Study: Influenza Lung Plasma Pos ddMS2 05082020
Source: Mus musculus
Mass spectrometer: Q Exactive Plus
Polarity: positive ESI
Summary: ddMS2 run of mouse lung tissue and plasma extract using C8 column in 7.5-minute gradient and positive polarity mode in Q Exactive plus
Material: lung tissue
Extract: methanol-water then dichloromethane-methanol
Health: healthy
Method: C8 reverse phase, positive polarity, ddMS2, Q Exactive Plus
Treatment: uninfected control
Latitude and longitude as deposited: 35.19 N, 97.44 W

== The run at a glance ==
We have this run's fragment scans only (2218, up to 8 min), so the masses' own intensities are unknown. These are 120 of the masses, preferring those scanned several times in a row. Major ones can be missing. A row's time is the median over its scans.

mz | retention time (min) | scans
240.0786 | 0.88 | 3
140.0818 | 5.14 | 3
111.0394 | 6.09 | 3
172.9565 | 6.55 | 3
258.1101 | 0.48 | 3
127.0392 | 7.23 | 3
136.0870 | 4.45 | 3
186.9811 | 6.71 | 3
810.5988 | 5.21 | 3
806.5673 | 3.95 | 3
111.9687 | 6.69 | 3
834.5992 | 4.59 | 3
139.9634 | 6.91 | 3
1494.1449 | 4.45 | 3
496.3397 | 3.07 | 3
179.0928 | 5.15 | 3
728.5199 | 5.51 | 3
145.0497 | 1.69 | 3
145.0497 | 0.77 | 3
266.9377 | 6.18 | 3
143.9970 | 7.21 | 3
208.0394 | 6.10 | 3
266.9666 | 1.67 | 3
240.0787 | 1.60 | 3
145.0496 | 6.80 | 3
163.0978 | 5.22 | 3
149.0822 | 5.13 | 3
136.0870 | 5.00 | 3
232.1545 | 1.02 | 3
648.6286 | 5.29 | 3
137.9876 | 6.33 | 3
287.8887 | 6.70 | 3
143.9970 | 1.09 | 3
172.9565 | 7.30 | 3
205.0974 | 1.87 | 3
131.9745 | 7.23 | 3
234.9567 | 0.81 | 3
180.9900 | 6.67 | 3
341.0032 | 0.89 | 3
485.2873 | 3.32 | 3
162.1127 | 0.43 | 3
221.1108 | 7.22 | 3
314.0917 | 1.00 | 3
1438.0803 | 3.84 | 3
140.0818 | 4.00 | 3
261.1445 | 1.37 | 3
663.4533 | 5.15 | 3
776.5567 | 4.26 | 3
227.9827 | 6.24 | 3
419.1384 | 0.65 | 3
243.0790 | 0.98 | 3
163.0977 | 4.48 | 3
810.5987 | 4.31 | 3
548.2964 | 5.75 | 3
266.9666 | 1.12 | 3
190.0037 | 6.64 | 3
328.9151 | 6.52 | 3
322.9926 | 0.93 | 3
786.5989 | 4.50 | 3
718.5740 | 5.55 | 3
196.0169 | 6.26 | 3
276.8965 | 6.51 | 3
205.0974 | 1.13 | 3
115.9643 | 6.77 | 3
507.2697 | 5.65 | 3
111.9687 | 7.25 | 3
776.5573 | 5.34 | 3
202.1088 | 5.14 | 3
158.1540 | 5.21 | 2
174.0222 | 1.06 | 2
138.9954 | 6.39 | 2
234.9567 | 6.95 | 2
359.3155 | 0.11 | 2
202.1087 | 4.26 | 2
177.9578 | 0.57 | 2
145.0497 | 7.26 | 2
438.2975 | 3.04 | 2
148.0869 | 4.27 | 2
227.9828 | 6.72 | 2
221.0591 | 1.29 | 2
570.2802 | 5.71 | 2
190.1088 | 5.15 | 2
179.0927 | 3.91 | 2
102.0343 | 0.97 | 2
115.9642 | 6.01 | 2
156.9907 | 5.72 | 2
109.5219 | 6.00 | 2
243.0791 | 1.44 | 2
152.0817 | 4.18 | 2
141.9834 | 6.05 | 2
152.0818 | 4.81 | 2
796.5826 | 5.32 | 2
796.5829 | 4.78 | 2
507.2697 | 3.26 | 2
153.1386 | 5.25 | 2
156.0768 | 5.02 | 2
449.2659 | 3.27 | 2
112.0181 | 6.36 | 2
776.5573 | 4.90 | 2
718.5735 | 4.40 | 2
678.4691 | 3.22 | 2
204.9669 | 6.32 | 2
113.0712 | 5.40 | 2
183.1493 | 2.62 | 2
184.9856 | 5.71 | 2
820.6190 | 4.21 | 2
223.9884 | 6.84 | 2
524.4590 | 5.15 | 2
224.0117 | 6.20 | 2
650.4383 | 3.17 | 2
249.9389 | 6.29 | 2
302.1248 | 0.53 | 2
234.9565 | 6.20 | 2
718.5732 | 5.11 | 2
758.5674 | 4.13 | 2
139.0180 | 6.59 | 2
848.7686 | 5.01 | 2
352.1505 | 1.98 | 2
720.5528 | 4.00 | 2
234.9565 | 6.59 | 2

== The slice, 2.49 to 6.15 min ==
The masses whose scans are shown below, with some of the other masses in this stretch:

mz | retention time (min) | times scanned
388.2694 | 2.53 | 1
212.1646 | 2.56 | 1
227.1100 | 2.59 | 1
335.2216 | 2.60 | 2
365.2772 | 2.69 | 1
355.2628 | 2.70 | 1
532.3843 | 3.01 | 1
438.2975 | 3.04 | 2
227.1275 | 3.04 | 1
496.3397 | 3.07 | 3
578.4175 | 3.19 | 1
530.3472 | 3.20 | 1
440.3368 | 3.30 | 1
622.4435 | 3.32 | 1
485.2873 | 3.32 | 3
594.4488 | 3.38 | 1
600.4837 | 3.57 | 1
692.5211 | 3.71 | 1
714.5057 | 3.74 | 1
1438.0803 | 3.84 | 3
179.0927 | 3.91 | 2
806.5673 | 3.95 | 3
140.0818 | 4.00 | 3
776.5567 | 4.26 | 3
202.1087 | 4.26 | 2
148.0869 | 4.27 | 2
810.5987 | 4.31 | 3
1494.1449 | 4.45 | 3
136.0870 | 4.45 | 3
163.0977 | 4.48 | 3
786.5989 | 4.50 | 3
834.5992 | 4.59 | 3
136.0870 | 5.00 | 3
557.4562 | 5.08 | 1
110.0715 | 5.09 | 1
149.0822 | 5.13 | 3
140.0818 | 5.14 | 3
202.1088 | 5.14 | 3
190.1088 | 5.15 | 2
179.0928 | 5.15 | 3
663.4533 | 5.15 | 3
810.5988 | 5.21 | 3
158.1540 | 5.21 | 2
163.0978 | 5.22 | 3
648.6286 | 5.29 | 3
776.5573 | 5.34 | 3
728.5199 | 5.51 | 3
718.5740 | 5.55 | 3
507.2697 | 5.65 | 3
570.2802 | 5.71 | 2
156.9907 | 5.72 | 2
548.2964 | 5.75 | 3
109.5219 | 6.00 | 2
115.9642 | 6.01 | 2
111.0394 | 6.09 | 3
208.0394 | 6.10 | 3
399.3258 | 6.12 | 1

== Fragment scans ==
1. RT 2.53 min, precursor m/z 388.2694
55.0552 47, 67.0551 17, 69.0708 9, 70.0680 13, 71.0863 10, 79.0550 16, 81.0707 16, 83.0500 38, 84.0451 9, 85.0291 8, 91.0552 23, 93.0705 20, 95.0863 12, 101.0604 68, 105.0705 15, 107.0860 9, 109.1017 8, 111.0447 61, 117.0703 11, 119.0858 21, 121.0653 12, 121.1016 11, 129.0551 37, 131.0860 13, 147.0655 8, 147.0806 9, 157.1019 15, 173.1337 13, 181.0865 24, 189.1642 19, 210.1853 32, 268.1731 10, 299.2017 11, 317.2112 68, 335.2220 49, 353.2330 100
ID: Tentatively 6-keto-PGF1a, CCCCCC(O)C=CC1C(O)CC(O)C1CC(=O)CCCCC(=O)O (C20H34O6, [M+NH4]+). Estimated probability 0.60. Class: Fatty Acyls.
Structure candidates for C20H34O6 [M+NH4]+, most likely first: 6-keto-PGF1a, CCCCCC(O)C=CC1C(O)CC(O)C1CC(=O)CCCCC(=O)O: 0.60 | CCCCCC(O)C=CC1C(O)CC2OC(C(O)CCCC(=O)O)CC21: 0.05 | CCCCCC=CCC(O)C=CC(O)C1CC(O)C(CCCC(=O)O)O1: 0.04 | something else: 0.31
Peaks: 55.0552 C4H7+ | 67.0551 C5H7+ | 69.0708 C5H9+ | 71.0863 C5H11+ | 79.0550 C6H7+ | 81.0707 C6H9+ | 83.0500 C5H7O+ | 85.0291 C4H5O2+ | 91.0552 C7H7+ | 93.0705 C7H9+ | 95.0863 C7H11+ | 101.0604 C5H9O2+ | 105.0705 C8H9+ | 107.0860 C8H11+ | 109.1017 C8H13+ | 111.0447 C6H7O2+ | 117.0703 C9H9+ | 119.0858 C9H11+ | 121.0653 C8H9O+ | 121.1016 C9H13+ | 129.0551 C6H9O3+ | 131.0860 C10H11+ | 147.0655 C6H11O4+ | 147.0806 C10H11O+ | 157.1019 C12H13+ | 173.1337 C13H17+ | 181.0865 C10H13O3+ | 189.1642 C14H21+ | 299.2017 C20H27O2+ | 353.2330 C20H33O5+

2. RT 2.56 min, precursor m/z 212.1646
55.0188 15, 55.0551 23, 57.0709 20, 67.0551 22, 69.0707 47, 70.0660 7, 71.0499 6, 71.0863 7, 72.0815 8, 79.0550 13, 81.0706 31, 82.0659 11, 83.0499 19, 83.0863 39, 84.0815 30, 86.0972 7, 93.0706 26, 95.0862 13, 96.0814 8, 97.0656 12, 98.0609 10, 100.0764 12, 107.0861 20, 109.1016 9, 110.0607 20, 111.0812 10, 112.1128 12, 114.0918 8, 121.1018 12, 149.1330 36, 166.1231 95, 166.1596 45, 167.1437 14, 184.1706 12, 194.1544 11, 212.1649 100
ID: Composition C12H22NO2+; not identified further. Estimated probability 1.00.
Peaks: 55.0188 C3H3O+ | 55.0551 C4H7+ | 57.0709 C4H9+ | 67.0551 C5H7+ | 69.0707 C5H9+ | 70.0660 C4H8N+ | 71.0499 C4H7O+ | 71.0863 C5H11+ | 72.0815 C4H10N+ | 79.0550 C6H7+ | 81.0706 C6H9+ | 82.0659 C5H8N+ | 83.0499 C5H7O+ | 83.0863 C6H11+ | 84.0815 C5H10N+ | 86.0972 C5H12N+ | 93.0706 C7H9+ | 95.0862 C7H11+ | 96.0814 C6H10N+ | 97.0656 C6H9O+ | 98.0609 C5H8NO+ | 100.0764 C5H10NO+ | 107.0861 C8H11+ | 109.1016 C8H13+ | 110.0607 C6H8NO+ | 111.0812 C7H11O+ | 112.1128 C7H14N+ | 114.0918 C6H12NO+ | 121.1018 C9H13+ | 149.1330 C11H17+ | 166.1231 C10H16NO+ | 166.1596 C11H20N+ | 167.1437 C11H19O+ | 184.1706 C11H22NO+ | 194.1544 C12H20NO+ | 212.1649 C12H22NO2+ precursor

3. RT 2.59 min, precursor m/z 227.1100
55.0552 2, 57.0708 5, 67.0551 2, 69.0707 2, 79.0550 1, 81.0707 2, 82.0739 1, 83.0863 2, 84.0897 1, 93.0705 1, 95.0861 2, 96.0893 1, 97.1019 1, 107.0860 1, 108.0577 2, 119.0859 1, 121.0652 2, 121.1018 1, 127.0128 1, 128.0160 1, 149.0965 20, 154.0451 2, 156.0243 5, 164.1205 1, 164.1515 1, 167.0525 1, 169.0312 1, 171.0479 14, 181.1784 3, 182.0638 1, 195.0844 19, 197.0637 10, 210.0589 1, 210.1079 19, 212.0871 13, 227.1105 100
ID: Ion C12H19O2S+, likely [M+H]+ of C12H18O2S; structure open. Estimated probability 0.94. Class: Benzene and substituted derivatives.
Peaks: 55.0552 C4H7+ | 57.0708 C4H9+ | 67.0551 C5H7+ | 69.0707 C5H9+ | 79.0550 C6H7+ | 81.0707 C6H9+ | 83.0863 C6H11+ | 93.0705 C7H9+ | 95.0861 C7H11+ | 97.1019 C7H13+ | 107.0860 C8H11+ | 121.0652 C8H9O+ | 121.1018 C9H13+ | 149.0965 C10H13O+ | 154.0451 C8H10OS+• | 156.0243 C7H8O2S+• | 171.0479 C8H11O2S+ | 195.0844 C11H15OS+ | 197.0637 C10H13O2S+ | 210.1079 C12H18OS+• | 212.0871 C11H16O2S+• | 227.1105 C12H19O2S+ precursor

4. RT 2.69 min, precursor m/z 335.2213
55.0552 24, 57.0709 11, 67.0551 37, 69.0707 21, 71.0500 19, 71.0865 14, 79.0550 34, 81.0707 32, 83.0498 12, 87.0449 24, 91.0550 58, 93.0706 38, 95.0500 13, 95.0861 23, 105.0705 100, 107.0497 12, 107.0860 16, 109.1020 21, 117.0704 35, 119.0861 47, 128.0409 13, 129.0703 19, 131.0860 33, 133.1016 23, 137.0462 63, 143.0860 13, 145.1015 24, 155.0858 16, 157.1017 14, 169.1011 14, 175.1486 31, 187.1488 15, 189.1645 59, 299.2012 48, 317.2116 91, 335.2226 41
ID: Comes out with scan 1, and the two masses fit one molecule, C20H34O6, as [M+NH4]+ there and [M+H-2H2O]+ here. That would make the ion C20H31O4+.
Structure candidates for C20H32O5 [M+H-H2O]+, most likely first: PGI2, CCCCCC(O)C=CC1C(O)CC2OC(=CCCCC(=O)O)CC21: 0.20 | Prostaglandin H2, CCCCCC(O)C=CC1C2CC(OO2)C1CC=CCCCC(=O)O: 0.03 | something else: 0.77
Peaks: 55.0552 C4H7+ | 57.0709 C4H9+ | 67.0551 C5H7+ | 69.0707 C5H9+ | 71.0500 C4H7O+ | 71.0865 C5H11+ | 79.0550 C6H7+ | 81.0707 C6H9+ | 83.0498 C5H7O+ | 87.0449 C4H7O2+ | 91.0550 C7H7+ | 93.0706 C7H9+ | 95.0500 C6H7O+ | 95.0861 C7H11+ | 105.0705 C8H9+ | 107.0497 C7H7O+ | 107.0860 C8H11+ | 109.1020 C8H13+ | 117.0704 C9H9+ | 119.0861 C9H11+ | 129.0703 C10H9+ | 131.0860 C10H11+ | 133.1016 C10H13+ | 143.0860 C11H11+ | 145.1015 C11H13+ | 155.0858 C12H11+ | 157.1017 C12H13+ | 175.1486 C13H19+ | 187.1488 C14H19+ | 189.1645 C14H21+ | 299.2012 C20H27O2+ | 317.2116 C20H29O3+ | 335.2226 C20H31O4+ precursor

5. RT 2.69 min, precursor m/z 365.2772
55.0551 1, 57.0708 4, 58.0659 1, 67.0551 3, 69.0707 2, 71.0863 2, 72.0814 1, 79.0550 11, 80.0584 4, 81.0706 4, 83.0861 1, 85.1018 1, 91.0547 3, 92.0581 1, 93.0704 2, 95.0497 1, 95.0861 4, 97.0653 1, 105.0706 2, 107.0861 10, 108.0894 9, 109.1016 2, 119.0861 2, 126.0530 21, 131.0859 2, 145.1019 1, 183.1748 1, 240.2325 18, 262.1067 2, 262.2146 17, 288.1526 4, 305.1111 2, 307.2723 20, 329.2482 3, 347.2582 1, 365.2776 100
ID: [M+Na]+ of C19H38N2O3: Lauramidopropyl betaine, CCCCCCCCCCCC(=O)NCCC[N+](C)(C)CC(=O)[O-], or an isomer much like it. Estimated probability 0.92. Class: Carboxylic acids and derivatives.
Peaks: 55.0551 C4H7+ | 57.0708 C4H9+ | 58.0659 C3H8N+ | 67.0551 C5H7+ | 69.0707 C5H9+ | 71.0863 C5H11+ | 72.0814 C4H10N+ | 79.0550 C6H7+ | 81.0706 C6H9+ | 83.0861 C6H11+ | 85.1018 C6H13+ | 91.0547 C7H7+ | 93.0704 C7H9+ | 95.0497 C6H7O+ | 95.0861 C7H11+ | 97.0653 C6H9O+ | 105.0706 C8H9+ | 107.0861 C8H11+ | 109.1016 C8H13+ | 119.0861 C9H11+ | 126.0530 C4H9NNaO2+ | 131.0859 C10H11+ | 145.1019 C11H13+ | 183.1748 C12H23O+ | 262.2146 C15H29NNaO+ | 365.2776 C19H38N2NaO3+ precursor

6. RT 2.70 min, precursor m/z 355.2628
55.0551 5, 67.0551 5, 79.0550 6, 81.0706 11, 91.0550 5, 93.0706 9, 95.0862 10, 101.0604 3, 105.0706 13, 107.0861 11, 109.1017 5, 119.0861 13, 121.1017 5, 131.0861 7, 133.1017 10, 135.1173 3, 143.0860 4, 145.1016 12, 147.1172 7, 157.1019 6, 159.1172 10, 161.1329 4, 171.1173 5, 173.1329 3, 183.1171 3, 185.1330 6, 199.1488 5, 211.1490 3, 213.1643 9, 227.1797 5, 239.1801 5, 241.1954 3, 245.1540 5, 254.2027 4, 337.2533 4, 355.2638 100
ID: Composition C24H35O2+; not identified further. Estimated probability 1.00. Class: Steroids and steroid derivatives.
Peaks: 55.0551 C4H7+ | 67.0551 C5H7+ | 79.0550 C6H7+ | 81.0706 C6H9+ | 91.0550 C7H7+ | 93.0706 C7H9+ | 95.0862 C7H11+ | 101.0604 C5H9O2+ | 105.0706 C8H9+ | 107.0861 C8H11+ | 109.1017 C8H13+ | 119.0861 C9H11+ | 121.1017 C9H13+ | 131.0861 C10H11+ | 133.1017 C10H13+ | 135.1173 C10H15+ | 143.0860 C11H11+ | 145.1016 C11H13+ | 147.1172 C11H15+ | 157.1019 C12H13+ | 159.1172 C12H15+ | 161.1329 C12H17+ | 171.1173 C13H15+ | 173.1329 C13H17+ | 183.1171 C14H15+ | 185.1330 C14H17+ | 199.1488 C15H19+ | 211.1490 C16H19+ | 213.1643 C16H21+ | 239.1801 C18H23+ | 245.1540 C16H21O2+ | 337.2533 C24H33O+ | 355.2638 C24H35O2+ precursor

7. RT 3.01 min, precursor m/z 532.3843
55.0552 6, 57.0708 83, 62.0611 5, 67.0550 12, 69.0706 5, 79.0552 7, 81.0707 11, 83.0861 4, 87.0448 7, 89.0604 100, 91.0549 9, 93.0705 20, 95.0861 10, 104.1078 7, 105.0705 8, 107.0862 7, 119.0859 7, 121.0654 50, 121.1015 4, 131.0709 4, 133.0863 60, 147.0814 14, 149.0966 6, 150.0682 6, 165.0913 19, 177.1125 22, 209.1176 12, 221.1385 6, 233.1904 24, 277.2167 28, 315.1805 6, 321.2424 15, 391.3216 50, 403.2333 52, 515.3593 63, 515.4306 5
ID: Composition C28H54NO8+; not identified further. Estimated probability 0.99.
Peaks: 55.0552 C4H7+ | 57.0708 C4H9+ | 67.0550 C5H7+ | 69.0706 C5H9+ | 79.0552 C6H7+ | 81.0707 C6H9+ | 83.0861 C6H11+ | 87.0448 C4H7O2+ | 91.0549 C7H7+ | 93.0705 C7H9+ | 95.0861 C7H11+ | 105.0705 C8H9+ | 107.0862 C8H11+ | 119.0859 C9H11+ | 121.0654 C8H9O+ | 121.1015 C9H13+ | 131.0709 C6H11O3+ | 147.0814 C10H11O+ | 149.0966 C10H13O+ | 165.0913 C10H13O2+ | 209.1176 C12H17O3+ | 233.1904 C16H25O+ | 277.2167 C18H29O2+ | 391.3216 C25H43O3+ | 403.2333 C20H35O8+ | 515.3593 C28H51O8+

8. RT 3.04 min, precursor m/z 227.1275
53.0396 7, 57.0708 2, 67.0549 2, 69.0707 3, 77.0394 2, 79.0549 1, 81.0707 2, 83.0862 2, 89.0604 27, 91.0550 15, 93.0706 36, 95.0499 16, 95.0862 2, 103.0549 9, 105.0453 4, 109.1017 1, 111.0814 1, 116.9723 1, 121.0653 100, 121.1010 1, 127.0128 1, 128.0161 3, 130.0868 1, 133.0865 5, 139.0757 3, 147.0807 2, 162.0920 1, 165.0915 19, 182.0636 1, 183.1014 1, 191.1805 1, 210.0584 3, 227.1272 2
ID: Tentative composition C12H19O4+. Estimated probability 0.82.
Peaks: 53.0396 C4H5+ | 89.0604 C4H9O2+ | 91.0550 C7H7+ | 93.0706 C7H9+ | 95.0499 C6H7O+ | 103.0549 C8H7+ | 121.0653 C8H9O+ | 133.0865 C6H13O3+ | 165.0915 C10H13O2+ | 227.1272 C12H19O4+ precursor

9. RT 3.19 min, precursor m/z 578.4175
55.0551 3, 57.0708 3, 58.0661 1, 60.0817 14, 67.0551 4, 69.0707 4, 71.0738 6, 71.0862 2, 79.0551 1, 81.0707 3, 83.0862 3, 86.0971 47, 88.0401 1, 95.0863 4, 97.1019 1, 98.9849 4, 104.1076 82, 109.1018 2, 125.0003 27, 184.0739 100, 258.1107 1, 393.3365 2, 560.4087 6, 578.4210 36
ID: lysophosphatidylcholine; LPC 22:1; C30H60NO7P; [M+H]+. Double-bond position and branching are not determined.
Peaks: 60.0817 C3H10N+ | 67.0551 C5H7+ | 86.0971 C5H12N+ | 98.9849 H4O4P+ | 104.1076 C5H14NO+ | 125.0003 C2H6O4P+ | 184.0739 C5H15NO4P+ | 560.4087 C30H59NO6P+ | 578.4210 C30H61NO7P+ precursor

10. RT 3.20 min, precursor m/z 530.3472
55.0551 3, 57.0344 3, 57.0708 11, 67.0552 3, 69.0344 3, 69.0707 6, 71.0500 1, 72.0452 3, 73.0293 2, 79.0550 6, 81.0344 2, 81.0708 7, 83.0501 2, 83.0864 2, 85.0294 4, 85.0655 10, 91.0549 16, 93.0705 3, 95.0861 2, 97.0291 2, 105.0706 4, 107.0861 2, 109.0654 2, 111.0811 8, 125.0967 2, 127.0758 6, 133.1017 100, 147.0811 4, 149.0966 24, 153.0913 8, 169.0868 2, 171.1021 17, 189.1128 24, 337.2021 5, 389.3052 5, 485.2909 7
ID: Ion C31H48NO6+, likely [M+NH4]+ of C31H44O6; structure open. Estimated probability 0.90. Class: Benzene and substituted derivatives.
Peaks: 57.0708 C4H9+ | 69.0707 C5H9+ | 79.0550 C6H7+ | 81.0708 C6H9+ | 85.0655 C5H9O+ | 91.0549 C7H7+ | 111.0811 C7H11O+ | 127.0758 C7H11O2+ | 133.1017 C10H13+ | 149.0966 C10H13O+ | 153.0913 C9H13O2+ | 171.1021 C9H15O3+ | 189.1128 C9H17O4+ | 337.2021 C19H29O5+ | 485.2909 C29H41O6+

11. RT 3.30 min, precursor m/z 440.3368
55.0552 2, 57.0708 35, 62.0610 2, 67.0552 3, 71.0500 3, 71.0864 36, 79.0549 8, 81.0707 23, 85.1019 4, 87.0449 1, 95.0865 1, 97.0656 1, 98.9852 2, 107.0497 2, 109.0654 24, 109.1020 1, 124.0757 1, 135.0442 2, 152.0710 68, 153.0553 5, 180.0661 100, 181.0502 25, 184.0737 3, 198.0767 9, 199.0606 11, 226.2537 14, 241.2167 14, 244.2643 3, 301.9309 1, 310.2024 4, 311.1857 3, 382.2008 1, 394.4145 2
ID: Composition C25H46NO5+; not identified further. Estimated probability 0.95.
Peaks: 57.0708 C4H9+ | 71.0864 C5H11+ | 79.0549 C6H7+ | 81.0707 C6H9+ | 85.1019 C6H13+ | 109.0654 C7H9O+ | 152.0710 C8H10NO2+ | 153.0553 C8H9O3+ | 180.0661 C9H10NO3+ | 181.0502 C9H9O4+ | 198.0767 C9H12NO4+ | 199.0606 C9H11O5+ | 226.2537 C15H32N+ | 241.2167 C15H29O2+ | 310.2024 C17H28NO4+

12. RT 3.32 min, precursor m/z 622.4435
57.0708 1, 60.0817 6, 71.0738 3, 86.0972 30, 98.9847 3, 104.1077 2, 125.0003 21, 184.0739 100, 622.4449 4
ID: Lipid: PC 24:0 (C32H64NO8P, [M+H]+). Sum composition; the individual chains are not resolved.
Peaks: 60.0817 C3H10N+ | 86.0972 C5H12N+ | 125.0003 C2H6O4P+ | 184.0739 C5H15NO4P+ | 622.4449 C32H65NO8P+ precursor

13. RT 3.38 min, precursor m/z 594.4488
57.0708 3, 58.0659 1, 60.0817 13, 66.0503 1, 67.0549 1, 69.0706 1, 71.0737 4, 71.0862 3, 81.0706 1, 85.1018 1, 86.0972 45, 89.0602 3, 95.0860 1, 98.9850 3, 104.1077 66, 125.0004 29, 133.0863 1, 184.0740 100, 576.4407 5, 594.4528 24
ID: Level 3: LPC 23:0 | C31H64NO7P | [M+H]+.
Peaks: 60.0817 C3H10N+ | 86.0972 C5H12N+ | 104.1077 C5H14NO+ | 125.0004 C2H6O4P+ | 184.0740 C5H15NO4P+ | 576.4407 C31H63NO6P+ | 594.4528 C31H65NO7P+ precursor

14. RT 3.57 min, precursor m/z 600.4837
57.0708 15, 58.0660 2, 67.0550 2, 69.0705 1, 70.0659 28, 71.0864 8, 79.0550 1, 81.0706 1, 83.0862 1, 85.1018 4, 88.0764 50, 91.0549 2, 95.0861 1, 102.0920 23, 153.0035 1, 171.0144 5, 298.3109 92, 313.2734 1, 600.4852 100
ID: Precursor ion composition C34H66NO7+; no structure assigned.
Peaks: 57.0708 C4H9+ | 70.0659 C4H8N+ | 71.0864 C5H11+ | 85.1018 C6H13+ | 88.0764 C4H10NO+ | 102.0920 C5H12NO+ | 298.3109 C19H40NO+ | 600.4852 C34H66NO7+ precursor

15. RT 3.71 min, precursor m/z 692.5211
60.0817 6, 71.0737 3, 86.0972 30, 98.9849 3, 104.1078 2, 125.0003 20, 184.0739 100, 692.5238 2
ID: PC 29:0, C37H74NO8P, [M+H]+; phosphatidylcholine by its class-specific fragments.
Peaks: 60.0817 C3H10N+ | 86.0972 C5H12N+ | 125.0003 C2H6O4P+ | 184.0739 C5H15NO4P+ | 692.5238 C37H75NO8P+ precursor

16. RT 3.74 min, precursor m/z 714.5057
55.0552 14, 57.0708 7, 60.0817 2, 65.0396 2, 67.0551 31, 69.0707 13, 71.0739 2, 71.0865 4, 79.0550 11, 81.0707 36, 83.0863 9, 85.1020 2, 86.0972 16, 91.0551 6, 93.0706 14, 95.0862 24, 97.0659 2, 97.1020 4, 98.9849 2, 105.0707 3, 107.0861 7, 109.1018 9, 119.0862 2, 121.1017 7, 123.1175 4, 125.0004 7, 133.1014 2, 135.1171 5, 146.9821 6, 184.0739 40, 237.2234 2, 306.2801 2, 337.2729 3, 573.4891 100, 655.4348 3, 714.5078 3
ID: Comes out with scan 15, and together they fit one molecule, C37H74NO8P, as [M+H]+ there and [M+Na]+ here. That would make the ion C37H74NNaO8P+.
Peaks: 55.0552 C4H7+ | 57.0708 C4H9+ | 67.0551 C5H7+ | 69.0707 C5H9+ | 71.0865 C5H11+ | 79.0550 C6H7+ | 81.0707 C6H9+ | 83.0863 C6H11+ | 86.0972 C5H12N+ | 91.0551 C7H7+ | 93.0706 C7H9+ | 95.0862 C7H11+ | 107.0861 C8H11+ | 109.1018 C8H13+ | 121.1017 C9H13+ | 135.1171 C10H15+ | 146.9821 C2H5NaO4P+ | 573.4891 C35H66NaO4+ | 714.5078 C37H74NNaO8P+ precursor

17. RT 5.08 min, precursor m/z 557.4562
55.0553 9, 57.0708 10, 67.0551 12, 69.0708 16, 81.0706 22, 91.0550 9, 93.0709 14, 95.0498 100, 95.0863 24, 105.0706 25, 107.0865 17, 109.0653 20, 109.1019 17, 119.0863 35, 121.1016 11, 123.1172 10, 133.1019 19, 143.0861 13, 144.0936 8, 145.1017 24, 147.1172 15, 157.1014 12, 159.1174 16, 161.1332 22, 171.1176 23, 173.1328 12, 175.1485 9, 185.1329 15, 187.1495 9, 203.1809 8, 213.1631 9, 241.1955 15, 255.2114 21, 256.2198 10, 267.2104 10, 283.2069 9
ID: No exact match. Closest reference: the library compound, CC(C(O)C=CC(C)(C)O)C1CCC2(C)C3C(=O)C=C4C(CCC(O)C4(C)C)C3(C)CCC12C ([M+H]+ 473.3625), shifted by +84.0939 (+C6H12). So [M+H]+ of C36H60O4. The formula is firmer than the structure.
Peaks: 55.0553 C4H7+ | 67.0551 C5H7+ | 69.0708 C5H9+ | 81.0706 C6H9+ | 91.0550 C7H7+ | 93.0709 C7H9+ | 95.0498 C6H7O+ | 95.0863 C7H11+ | 105.0706 C8H9+ | 107.0865 C8H11+ | 109.0653 C7H9O+ | 109.1019 C8H13+ | 119.0863 C9H11+ | 121.1016 C9H13+ | 123.1172 C9H15+ | 133.1019 C10H13+ | 143.0861 C11H11+ | 145.1017 C11H13+ | 147.1172 C11H15+ | 157.1014 C12H13+ | 159.1174 C12H15+ | 161.1332 C12H17+ | 171.1176 C13H15+ | 173.1328 C13H17+ | 175.1485 C13H19+ | 185.1329 C14H17+ | 187.1495 C14H19+ | 203.1809 C15H23+ | 241.1955 C18H25+ | 255.2114 C19H27+

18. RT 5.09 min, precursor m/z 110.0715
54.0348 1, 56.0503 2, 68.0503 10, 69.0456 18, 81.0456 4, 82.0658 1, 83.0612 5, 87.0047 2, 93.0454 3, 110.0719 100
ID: Composition C5H8N3+; not identified further. Estimated probability 1.00.
Peaks: 54.0348 C3H4N+ | 56.0503 C3H6N+ | 68.0503 C4H6N+ | 69.0456 C3H5N2+ | 81.0456 C4H5N2+ | 83.0612 C4H7N2+ | 93.0454 C5H5N2+ | 110.0719 C5H8N3+ precursor

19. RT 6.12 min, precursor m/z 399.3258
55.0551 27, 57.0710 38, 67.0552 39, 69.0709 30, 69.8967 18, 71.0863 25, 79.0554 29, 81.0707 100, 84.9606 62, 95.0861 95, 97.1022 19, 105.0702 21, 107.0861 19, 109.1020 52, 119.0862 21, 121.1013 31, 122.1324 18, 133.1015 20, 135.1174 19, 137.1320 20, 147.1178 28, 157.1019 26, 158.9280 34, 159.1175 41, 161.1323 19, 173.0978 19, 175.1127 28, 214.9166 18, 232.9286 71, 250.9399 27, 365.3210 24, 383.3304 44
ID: Composition C27H43O2+; not identified further. Estimated probability 0.91. Class: Steroids and steroid derivatives.
Structure candidates for C27H42O2 [M+H]+, most likely first: CC(C)=CCCC(C)C1CCC2C3C(=O)C=C4CC(O)CCC4(C)C3CCC12C: 0.12 | CC(CCCC(C)(C)O)C1CCC2C3C(=O)C=C4C=CCCC4(C)C3CCC12C: 0.08 | CC(C)=CCCC(C)C1CCC2C3CC(=O)C4=CC(O)CCC4(C)C3CCC12C (in silico): 0.03 | something else: 0.77
Peaks: 55.0551 C4H7+ | 57.0710 C4H9+ | 67.0552 C5H7+ | 69.0709 C5H9+ | 71.0863 C5H11+ | 79.0554 C6H7+ | 81.0707 C6H9+ | 95.0861 C7H11+ | 97.1022 C7H13+ | 105.0702 C8H9+ | 107.0861 C8H11+ | 109.1020 C8H13+ | 119.0862 C9H11+ | 121.1013 C9H13+ | 133.1015 C10H13+ | 135.1174 C10H15+ | 147.1178 C11H15+ | 157.1019 C12H13+ | 159.1175 C12H15+ | 173.0978 C12H13O+ | 175.1127 C12H15O+

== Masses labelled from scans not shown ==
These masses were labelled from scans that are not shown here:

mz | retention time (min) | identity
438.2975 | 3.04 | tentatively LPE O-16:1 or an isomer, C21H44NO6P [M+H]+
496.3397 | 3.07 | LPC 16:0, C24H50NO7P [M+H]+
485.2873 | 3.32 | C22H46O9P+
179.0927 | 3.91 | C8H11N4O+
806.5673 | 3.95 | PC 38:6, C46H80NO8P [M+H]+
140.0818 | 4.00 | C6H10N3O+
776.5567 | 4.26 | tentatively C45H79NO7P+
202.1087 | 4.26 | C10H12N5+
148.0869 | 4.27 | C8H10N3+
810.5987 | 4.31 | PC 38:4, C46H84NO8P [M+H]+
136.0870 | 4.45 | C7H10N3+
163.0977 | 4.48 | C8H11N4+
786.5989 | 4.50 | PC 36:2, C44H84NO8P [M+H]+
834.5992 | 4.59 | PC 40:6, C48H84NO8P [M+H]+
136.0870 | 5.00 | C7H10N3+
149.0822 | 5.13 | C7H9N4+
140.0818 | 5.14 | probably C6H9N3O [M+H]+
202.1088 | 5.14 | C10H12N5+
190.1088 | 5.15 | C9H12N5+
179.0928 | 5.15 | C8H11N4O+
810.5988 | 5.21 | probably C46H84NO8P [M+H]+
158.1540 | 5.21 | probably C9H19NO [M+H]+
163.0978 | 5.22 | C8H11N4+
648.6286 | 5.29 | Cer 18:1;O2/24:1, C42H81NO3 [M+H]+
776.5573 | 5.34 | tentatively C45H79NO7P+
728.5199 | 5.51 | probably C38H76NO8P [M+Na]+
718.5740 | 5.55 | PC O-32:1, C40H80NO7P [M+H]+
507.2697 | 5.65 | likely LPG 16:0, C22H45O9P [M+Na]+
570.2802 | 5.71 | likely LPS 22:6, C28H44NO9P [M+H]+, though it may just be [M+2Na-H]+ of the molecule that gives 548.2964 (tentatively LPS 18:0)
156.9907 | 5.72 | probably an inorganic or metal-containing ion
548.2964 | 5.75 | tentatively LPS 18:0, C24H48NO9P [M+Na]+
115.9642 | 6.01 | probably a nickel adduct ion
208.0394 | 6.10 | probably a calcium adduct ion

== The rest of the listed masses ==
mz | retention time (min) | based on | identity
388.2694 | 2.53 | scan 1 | tentatively 6-keto-PGF1a, C20H34O6 [M+NH4]+
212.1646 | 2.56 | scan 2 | C12H22NO2+
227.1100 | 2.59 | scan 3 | probably C12H18O2S [M+H]+
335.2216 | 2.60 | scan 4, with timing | probably [M+H-2H2O]+ of the molecule that gives 388.2694 (tentatively 6-keto-PGF1a)
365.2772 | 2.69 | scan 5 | Lauramidopropyl betaine or an isomer, C19H38N2O3 [M+Na]+, usually a lab contaminant
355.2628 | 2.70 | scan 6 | C24H35O2+
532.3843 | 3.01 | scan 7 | C28H54NO8+, in a PEG-type series, so probably a contaminant
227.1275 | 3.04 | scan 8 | tentatively C12H19O4+
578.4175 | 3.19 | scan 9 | LPC 22:1, C30H60NO7P [M+H]+
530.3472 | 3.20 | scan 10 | probably C31H44O6 [M+NH4]+
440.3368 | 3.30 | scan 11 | C25H46NO5+
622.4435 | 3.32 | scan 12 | PC 24:0, C32H64NO8P [M+H]+
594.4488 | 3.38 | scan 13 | LPC 23:0, C31H64NO7P [M+H]+
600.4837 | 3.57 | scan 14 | C34H66NO7+
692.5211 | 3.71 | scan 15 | PC 29:0, C37H74NO8P [M+H]+
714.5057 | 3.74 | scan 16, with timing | probably [M+Na]+ of the molecule that gives 692.5211 (PC 29:0)
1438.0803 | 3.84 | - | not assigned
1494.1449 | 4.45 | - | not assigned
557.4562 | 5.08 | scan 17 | probably C36H60O4 [M+H]+
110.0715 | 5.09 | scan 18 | C5H8N3+
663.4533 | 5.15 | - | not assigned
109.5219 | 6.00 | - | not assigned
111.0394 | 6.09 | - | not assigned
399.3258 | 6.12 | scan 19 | C27H43O2+

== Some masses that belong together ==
- At 2.53 min, 2 masses probably come from one molecule, tentatively 6-keto-PGF1a (C20H34O6): 388.2694 [M+NH4]+ and 335.2216 [M+H-2H2O]+.
- At 3.71 min, 2 masses probably come from one molecule, PC 29:0 (C37H74NO8P): 692.5211 [M+H]+ and 714.5057 [M+Na]+.